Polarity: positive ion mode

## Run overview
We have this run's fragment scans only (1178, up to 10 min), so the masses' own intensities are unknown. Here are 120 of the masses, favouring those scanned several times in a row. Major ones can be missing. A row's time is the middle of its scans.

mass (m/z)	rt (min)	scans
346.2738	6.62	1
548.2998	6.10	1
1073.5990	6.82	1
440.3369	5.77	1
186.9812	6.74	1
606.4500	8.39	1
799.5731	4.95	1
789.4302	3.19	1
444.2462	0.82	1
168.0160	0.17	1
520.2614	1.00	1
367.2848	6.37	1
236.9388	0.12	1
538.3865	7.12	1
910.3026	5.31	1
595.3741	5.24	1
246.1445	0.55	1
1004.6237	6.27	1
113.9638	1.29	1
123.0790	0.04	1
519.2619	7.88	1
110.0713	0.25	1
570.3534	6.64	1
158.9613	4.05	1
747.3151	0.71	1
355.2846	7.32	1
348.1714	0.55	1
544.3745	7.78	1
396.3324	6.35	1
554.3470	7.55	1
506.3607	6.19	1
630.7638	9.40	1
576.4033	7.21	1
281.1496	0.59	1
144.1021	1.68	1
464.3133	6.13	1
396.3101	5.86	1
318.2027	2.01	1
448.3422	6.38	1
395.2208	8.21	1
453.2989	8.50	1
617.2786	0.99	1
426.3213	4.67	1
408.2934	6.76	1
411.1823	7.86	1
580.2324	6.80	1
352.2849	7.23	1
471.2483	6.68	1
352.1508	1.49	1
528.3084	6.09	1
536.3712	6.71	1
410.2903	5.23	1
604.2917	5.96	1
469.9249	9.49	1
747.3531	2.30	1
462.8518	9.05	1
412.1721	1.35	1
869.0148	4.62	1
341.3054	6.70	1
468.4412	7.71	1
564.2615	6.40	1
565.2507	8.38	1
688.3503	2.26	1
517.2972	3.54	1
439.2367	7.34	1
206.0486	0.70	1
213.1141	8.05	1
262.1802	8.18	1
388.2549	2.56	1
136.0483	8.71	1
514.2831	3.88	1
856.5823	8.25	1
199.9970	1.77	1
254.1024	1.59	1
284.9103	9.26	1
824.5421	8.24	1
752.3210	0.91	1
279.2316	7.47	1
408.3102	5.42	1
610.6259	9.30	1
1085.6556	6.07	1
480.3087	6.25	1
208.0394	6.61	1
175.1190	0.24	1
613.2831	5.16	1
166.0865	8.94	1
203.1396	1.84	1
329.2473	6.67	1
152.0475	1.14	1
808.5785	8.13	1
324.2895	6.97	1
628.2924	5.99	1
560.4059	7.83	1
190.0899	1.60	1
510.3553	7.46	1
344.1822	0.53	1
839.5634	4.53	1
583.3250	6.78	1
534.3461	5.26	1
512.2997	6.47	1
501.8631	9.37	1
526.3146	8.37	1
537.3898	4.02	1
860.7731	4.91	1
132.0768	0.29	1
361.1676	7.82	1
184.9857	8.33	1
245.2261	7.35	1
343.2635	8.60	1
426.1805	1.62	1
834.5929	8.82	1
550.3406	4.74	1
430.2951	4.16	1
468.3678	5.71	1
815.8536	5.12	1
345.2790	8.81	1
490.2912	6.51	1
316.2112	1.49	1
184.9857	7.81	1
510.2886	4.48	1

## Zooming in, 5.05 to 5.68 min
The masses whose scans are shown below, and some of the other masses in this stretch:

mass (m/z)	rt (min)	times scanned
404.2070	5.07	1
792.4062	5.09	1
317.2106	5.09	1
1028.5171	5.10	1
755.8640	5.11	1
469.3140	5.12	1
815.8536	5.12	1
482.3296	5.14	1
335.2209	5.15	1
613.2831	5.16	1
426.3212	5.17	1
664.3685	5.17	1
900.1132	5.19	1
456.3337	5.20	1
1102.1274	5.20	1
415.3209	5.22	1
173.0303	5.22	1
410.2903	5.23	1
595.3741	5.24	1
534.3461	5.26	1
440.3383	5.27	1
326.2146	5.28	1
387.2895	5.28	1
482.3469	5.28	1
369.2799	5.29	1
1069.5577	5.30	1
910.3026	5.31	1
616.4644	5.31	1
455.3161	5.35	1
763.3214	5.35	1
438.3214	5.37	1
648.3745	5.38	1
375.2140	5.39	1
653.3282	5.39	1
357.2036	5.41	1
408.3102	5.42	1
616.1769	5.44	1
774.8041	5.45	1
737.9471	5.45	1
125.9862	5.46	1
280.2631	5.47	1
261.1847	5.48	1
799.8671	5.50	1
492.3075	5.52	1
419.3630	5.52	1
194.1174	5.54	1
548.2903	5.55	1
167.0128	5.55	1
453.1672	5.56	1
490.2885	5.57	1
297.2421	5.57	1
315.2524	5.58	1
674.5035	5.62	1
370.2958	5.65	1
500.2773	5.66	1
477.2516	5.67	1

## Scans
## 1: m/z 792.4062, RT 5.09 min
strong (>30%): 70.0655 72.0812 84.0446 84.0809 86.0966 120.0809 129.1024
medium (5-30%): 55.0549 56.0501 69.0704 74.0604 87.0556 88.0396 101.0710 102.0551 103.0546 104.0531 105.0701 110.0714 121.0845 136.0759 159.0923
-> Fragments with one fitting formula: 159.0923 C10H11N2+, 136.0759 C8H10NO+, 129.1024 C6H13N2O+, 120.0809 C8H10N+, 110.0714 C5H8N3+, 105.0701 C8H9+, 103.0546 C8H7+, 102.0551 C4H8NO2+, 101.0710 C4H9N2O+, 88.0396 C3H6NO2+, 87.0556 C3H7N2O+, 86.0966 C5H12N+, 84.0809 C5H10N+, 84.0446 C4H6NO+, 74.0604 C3H8NO+, 72.0812 C4H10N+, 70.0655 C4H8N+, 69.0704 C5H9+, 56.0501 C3H6N+, 55.0549 C4H7+.

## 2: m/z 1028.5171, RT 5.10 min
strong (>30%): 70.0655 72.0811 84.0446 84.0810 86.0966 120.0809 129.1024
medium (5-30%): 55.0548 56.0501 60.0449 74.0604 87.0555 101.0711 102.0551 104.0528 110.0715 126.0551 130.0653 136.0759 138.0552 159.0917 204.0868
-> Fragments with one fitting formula: 159.0917 C10H11N2+, 138.0552 C7H8NO2+, 136.0759 C8H10NO+, 130.0653 C9H8N+, 129.1024 C6H13N2O+, 126.0551 C6H8NO2+, 120.0809 C8H10N+, 110.0715 C5H8N3+, 102.0551 C4H8NO2+, 101.0711 C4H9N2O+, 87.0555 C3H7N2O+, 86.0966 C5H12N+, 84.0810 C5H10N+, 84.0446 C4H6NO+, 74.0604 C3H8NO+, 72.0811 C4H10N+, 70.0655 C4H8N+, 60.0449 C2H6NO+, 56.0501 C3H6N+, 55.0548 C4H7+.

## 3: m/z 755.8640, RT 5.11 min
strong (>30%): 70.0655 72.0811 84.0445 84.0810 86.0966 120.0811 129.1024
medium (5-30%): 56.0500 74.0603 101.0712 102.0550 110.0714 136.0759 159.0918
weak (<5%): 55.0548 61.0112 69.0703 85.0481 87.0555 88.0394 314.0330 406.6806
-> Fragments with one fitting formula: 159.0918 C10H11N2+, 136.0759 C8H10NO+, 129.1024 C6H13N2O+, 120.0811 C8H10N+, 110.0714 C5H8N3+, 102.0550 C4H8NO2+, 101.0712 C4H9N2O+, 86.0966 C5H12N+, 84.0810 C5H10N+, 84.0445 C4H6NO+, 74.0603 C3H8NO+, 72.0811 C4H10N+, 70.0655 C4H8N+, 56.0500 C3H6N+.

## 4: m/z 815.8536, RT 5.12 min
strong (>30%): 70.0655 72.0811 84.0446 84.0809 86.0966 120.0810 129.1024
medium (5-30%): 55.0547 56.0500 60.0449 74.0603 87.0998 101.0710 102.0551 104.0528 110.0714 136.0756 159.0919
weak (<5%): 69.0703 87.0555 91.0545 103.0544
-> Fragments with one fitting formula: 159.0919 C10H11N2+, 129.1024 C6H13N2O+, 120.0810 C8H10N+, 110.0714 C5H8N3+, 102.0551 C4H8NO2+, 101.0710 C4H9N2O+, 86.0966 C5H12N+, 84.0809 C5H10N+, 84.0446 C4H6NO+, 74.0603 C3H8NO+, 72.0811 C4H10N+, 70.0655 C4H8N+, 60.0449 C2H6NO+, 56.0500 C3H6N+, 55.0547 C4H7+.

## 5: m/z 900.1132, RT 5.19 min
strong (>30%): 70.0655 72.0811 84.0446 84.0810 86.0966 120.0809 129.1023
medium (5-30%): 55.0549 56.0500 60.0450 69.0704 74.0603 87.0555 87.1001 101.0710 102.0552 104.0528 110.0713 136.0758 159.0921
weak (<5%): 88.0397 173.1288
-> Fragments with one fitting formula: 159.0921 C10H11N2+, 136.0758 C8H10NO+, 129.1023 C6H13N2O+, 120.0809 C8H10N+, 110.0713 C5H8N3+, 102.0552 C4H8NO2+, 101.0710 C4H9N2O+, 87.0555 C3H7N2O+, 86.0966 C5H12N+, 84.0810 C5H10N+, 84.0446 C4H6NO+, 74.0603 C3H8NO+, 72.0811 C4H10N+, 70.0655 C4H8N+, 69.0704 C5H9+, 60.0450 C2H6NO+, 56.0500 C3H6N+, 55.0549 C4H7+.

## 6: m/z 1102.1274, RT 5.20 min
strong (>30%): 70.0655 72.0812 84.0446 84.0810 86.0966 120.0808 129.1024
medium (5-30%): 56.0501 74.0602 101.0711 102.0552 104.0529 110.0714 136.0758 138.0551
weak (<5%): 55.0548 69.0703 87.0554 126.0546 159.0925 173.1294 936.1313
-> Fragments with one fitting formula: 138.0551 C7H8NO2+, 136.0758 C8H10NO+, 129.1024 C6H13N2O+, 120.0808 C8H10N+, 110.0714 C5H8N3+, 102.0552 C4H8NO2+, 101.0711 C4H9N2O+, 86.0966 C5H12N+, 84.0810 C5H10N+, 84.0446 C4H6NO+, 74.0602 C3H8NO+, 72.0812 C4H10N+, 70.0655 C4H8N+, 56.0501 C3H6N+.

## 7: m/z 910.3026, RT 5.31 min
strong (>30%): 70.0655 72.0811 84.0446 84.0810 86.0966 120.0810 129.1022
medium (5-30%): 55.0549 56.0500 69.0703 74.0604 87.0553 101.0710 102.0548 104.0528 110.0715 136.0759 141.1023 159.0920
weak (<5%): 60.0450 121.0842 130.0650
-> Fragments with one fitting formula: 159.0920 C10H11N2+, 141.1023 C7H13N2O+, 136.0759 C8H10NO+, 129.1022 C6H13N2O+, 120.0810 C8H10N+, 110.0715 C5H8N3+, 102.0548 C4H8NO2+, 101.0710 C4H9N2O+, 87.0553 C3H7N2O+, 86.0966 C5H12N+, 84.0810 C5H10N+, 84.0446 C4H6NO+, 74.0604 C3H8NO+, 72.0811 C4H10N+, 70.0655 C4H8N+, 69.0703 C5H9+, 56.0500 C3H6N+, 55.0549 C4H7+.

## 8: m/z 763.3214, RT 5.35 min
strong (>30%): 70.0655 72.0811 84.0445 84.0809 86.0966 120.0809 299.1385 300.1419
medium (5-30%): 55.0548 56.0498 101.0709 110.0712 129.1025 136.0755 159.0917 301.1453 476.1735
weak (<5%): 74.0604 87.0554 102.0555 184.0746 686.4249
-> Fragments with one fitting formula: 159.0917 C10H11N2+, 129.1025 C6H13N2O+, 120.0809 C8H10N+, 110.0712 C5H8N3+, 101.0709 C4H9N2O+, 86.0966 C5H12N+, 84.0809 C5H10N+, 84.0445 C4H6NO+, 72.0811 C4H10N+, 70.0655 C4H8N+, 56.0498 C3H6N+, 55.0548 C4H7+.

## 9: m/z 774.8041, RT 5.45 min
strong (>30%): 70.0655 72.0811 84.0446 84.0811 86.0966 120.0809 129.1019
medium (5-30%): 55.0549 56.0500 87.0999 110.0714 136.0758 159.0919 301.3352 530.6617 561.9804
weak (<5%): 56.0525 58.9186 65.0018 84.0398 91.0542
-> Fragments with one fitting formula: 159.0919 C10H11N2+, 136.0758 C8H10NO+, 120.0809 C8H10N+, 110.0714 C5H8N3+, 86.0966 C5H12N+, 84.0811 C5H10N+, 84.0446 C4H6NO+, 72.0811 C4H10N+, 70.0655 C4H8N+, 56.0500 C3H6N+, 55.0549 C4H7+.

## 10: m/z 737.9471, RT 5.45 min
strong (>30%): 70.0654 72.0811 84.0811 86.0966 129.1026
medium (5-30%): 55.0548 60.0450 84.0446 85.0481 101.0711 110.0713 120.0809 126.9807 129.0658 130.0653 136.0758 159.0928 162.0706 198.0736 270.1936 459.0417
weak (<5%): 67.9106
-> Fragments with one fitting formula: 136.0758 C8H10NO+, 130.0653 C9H8N+, 129.1026 C6H13N2O+, 129.0658 C5H9N2O2+, 120.0809 C8H10N+, 110.0713 C5H8N3+, 101.0711 C4H9N2O+, 86.0966 C5H12N+, 84.0811 C5H10N+, 84.0446 C4H6NO+, 72.0811 C4H10N+, 70.0654 C4H8N+, 60.0450 C2H6NO+, 55.0548 C4H7+.

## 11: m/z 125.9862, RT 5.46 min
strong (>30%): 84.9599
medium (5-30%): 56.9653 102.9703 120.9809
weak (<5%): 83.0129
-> Reads as calcium adduct ion (CaC3H4NO2+). (p = 0.65)

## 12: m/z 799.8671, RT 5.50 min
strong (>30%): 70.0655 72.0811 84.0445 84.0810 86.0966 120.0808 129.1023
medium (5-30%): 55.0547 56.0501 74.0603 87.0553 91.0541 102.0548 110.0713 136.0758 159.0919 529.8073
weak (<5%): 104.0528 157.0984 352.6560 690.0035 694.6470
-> Fragments with one fitting formula: 159.0919 C10H11N2+, 136.0758 C8H10NO+, 129.1023 C6H13N2O+, 120.0808 C8H10N+, 110.0713 C5H8N3+, 102.0548 C4H8NO2+, 91.0541 C7H7+, 87.0553 C3H7N2O+, 86.0966 C5H12N+, 84.0810 C5H10N+, 84.0445 C4H6NO+, 74.0603 C3H8NO+, 72.0811 C4H10N+, 70.0655 C4H8N+, 56.0501 C3H6N+, 55.0547 C4H7+.

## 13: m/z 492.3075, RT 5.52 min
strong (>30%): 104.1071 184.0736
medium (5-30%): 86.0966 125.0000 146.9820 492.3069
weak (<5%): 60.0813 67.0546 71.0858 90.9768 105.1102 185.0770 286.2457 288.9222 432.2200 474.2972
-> Tentatively the lipid LPC 16:2 (C24H46NO7P, [M+H]+). (p = 0.66).
Peaks:
60.0813 C3H10N+
86.0966 C5H12N+
104.1071 C5H14NO+
125.0000 C2H6O4P+
184.0736 C5H15NO4P+
474.2972 C24H45NO6P+
492.3069 C24H47NO7P+ precursor

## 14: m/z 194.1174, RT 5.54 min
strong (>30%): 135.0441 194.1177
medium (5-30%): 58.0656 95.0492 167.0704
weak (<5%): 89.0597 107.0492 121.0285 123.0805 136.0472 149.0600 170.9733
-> [M]+ of C11H16NO2; best candidate, uncertain: (4-carboxyphenyl)methyl-trimethylazanium, C[N+](C)(C)Cc1ccc(C(=O)O)cc1. (p = 0.55).
Chance of each structure for C11H16NO2 [M]+:
55% (4-carboxyphenyl)methyl-trimethylazanium, C[N+](C)(C)Cc1ccc(C(=O)O)cc1
6% (3-carboxyphenyl)methyl-trimethylazanium, C[N+](C)(C)Cc1cccc(C(=O)O)c1
39% none of these
Peaks:
58.0656 C3H8N+
95.0492 C6H7O+
107.0492 C7H7O+
135.0441 C8H7O2+
149.0600 C9H9O2+
194.1177 C11H16NO2+ precursor

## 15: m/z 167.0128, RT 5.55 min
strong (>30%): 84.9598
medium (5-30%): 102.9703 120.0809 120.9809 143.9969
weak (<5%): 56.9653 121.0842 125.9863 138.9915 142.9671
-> Likely inorganic or metal-containing ion. (p = 0.80)

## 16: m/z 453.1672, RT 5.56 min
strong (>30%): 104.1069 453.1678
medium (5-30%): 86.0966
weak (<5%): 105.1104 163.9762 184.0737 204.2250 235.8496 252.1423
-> Fragments with one fitting formula: 104.1069 C5H14NO+, 86.0966 C5H12N+.

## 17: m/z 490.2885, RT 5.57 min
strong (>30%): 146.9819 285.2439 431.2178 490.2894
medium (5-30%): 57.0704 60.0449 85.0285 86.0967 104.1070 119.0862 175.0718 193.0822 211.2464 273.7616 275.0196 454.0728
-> Tentatively the lipid LPC 14:0 (C22H46NO7P, [M+Na]+). (p = 0.64).
Peaks:
57.0704 C4H9+
60.0449 C2H6NO+
85.0285 C4H5O2+
86.0967 C5H12N+
104.1070 C5H14NO+
119.0862 C9H11+
146.9819 C2H5NaO4P+
285.2439 C17H33O3+
431.2178 C19H37NaO7P+
490.2894 C22H46NNaO7P+ precursor

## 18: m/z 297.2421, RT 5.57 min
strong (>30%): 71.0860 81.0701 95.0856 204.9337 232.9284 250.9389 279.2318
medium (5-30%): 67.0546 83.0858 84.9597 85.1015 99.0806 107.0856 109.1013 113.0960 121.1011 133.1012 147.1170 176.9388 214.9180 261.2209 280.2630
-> Composition C18H33O3+; not identified further. (p = 0.97).
Peaks:
67.0546 C5H7+
71.0860 C5H11+
81.0701 C6H9+
83.0858 C6H11+
85.1015 C6H13+
95.0856 C7H11+
99.0806 C6H11O+
107.0856 C8H11+
109.1013 C8H13+
113.0960 C7H13O+
121.1011 C9H13+
133.1012 C10H13+
147.1170 C11H15+
261.2209 C18H29O+
279.2318 C18H31O2+

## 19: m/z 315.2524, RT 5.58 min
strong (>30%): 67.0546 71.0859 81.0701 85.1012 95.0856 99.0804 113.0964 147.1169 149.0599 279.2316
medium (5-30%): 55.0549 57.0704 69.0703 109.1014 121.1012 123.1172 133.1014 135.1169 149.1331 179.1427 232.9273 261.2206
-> C18H35O4+; most likely C18H34O4 as [M+H]+. No structure assigned. (p = 0.90).
Peaks:
55.0549 C4H7+
57.0704 C4H9+
67.0546 C5H7+
69.0703 C5H9+
71.0859 C5H11+
81.0701 C6H9+
85.1012 C6H13+
95.0856 C7H11+
99.0804 C6H11O+
109.1014 C8H13+
113.0964 C7H13O+
121.1012 C9H13+
123.1172 C9H15+
133.1014 C10H13+
135.1169 C10H15+
147.1169 C11H15+
149.1331 C11H17+
261.2206 C18H29O+
279.2316 C18H31O2+

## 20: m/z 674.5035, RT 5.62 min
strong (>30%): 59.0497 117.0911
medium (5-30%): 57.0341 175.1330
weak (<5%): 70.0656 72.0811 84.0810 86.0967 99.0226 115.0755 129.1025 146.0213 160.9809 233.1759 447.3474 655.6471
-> Likely PPG (11), CC(O)COC(C)COC(C)COC(C)COC(C)COC(C)COC(C)COC(C)COC(C)COC(C)COC(C)CO (C33H68O12, [M+NH4]+). (p = 0.82). Likely class: Organooxygen compounds.
Chance of each structure for C33H68O12 [M+NH4]+:
82% PPG (11), CC(O)COC(C)COC(C)COC(C)COC(C)COC(C)COC(C)COC(C)COC(C)COC(C)COC(C)CO
18% none of these
Peaks:
57.0341 C3H5O+
59.0497 C3H7O+
117.0911 C6H13O2+
175.1330 C9H19O3+

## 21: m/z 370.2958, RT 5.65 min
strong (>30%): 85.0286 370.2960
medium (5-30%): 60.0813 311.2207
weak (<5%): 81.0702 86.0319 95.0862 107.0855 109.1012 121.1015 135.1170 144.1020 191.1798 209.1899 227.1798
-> C21H40NO4+; most likely C21H40NO4 as [M]+. No structure assigned. (p = 0.89).
Peaks:
60.0813 C3H10N+
85.0286 C4H5O2+
311.2207 C18H31O4+
370.2960 C21H40NO4+ precursor

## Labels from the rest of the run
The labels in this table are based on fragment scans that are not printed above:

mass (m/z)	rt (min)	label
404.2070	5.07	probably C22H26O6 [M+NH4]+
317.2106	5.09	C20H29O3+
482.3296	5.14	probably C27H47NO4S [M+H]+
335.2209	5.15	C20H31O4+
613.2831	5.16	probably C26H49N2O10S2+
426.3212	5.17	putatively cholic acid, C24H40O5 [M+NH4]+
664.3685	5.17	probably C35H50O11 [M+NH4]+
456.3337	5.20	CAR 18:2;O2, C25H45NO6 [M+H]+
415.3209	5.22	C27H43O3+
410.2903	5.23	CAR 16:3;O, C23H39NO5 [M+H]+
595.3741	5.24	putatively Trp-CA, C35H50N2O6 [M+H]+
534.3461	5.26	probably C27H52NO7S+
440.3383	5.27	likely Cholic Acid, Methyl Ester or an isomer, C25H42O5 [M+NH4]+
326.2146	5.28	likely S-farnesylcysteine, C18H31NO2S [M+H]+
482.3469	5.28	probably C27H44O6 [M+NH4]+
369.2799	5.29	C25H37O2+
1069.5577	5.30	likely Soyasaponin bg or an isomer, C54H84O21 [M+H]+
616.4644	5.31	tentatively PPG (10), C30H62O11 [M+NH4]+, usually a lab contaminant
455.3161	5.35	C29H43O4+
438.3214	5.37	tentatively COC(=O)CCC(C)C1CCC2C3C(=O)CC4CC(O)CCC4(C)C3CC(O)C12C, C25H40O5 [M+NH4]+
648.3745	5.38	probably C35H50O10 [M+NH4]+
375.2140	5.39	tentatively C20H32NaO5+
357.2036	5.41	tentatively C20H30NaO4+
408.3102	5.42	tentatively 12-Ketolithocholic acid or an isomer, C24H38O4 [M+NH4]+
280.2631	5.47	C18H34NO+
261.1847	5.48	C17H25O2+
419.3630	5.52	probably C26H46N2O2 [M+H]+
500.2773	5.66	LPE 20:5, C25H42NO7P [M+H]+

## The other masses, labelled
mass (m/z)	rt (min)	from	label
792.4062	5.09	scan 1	unknown
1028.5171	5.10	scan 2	unknown
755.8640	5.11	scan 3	unknown
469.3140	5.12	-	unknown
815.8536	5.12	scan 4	unknown
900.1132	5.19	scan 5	unknown
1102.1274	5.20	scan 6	unknown
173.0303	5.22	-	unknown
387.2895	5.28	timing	probably [M+H-2H2O]+ of the molecule that gives 440.3383 (likely Cholic Acid, Methyl Ester or an isomer)
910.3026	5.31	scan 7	unknown
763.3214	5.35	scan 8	unknown
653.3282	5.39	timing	probably [M+Na]+ of the molecule that gives 648.3745 (C35H50O10)
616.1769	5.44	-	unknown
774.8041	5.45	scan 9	unknown
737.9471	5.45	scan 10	unknown
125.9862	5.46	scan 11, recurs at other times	probably a calcium adduct ion (perhaps background, or a peak's tail)
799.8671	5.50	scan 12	unknown
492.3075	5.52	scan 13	tentatively LPC 16:2, C24H46NO7P [M+H]+
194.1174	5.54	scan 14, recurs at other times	tentatively (4-carboxyphenyl)methyl-trimethylazanium, C11H16NO2 [M]+, usually a lab contaminant (perhaps background, or a peak's tail)
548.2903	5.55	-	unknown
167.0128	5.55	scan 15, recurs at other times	probably an inorganic or metal-containing ion (perhaps background, or a peak's tail)
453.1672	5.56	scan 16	unknown
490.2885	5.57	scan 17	tentatively LPC 14:0, C22H46NO7P [M+Na]+
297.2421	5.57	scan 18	C18H33O3+
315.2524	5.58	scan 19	probably C18H34O4 [M+H]+
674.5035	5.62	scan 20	likely PPG (11), C33H68O12 [M+NH4]+, usually a lab contaminant
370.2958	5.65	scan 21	probably C21H40NO4 [M]+
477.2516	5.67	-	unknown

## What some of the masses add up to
- At 5.27 min, 2 masses probably come from one molecule, likely Cholic Acid, Methyl Ester or an isomer (C25H42O5): 440.3383 [M+NH4]+ and 387.2895 [M+H-2H2O]+.
- At 5.38 min, 2 masses probably come from one molecule, C35H50O10: 648.3745 [M+NH4]+ and 653.3282 [M+Na]+.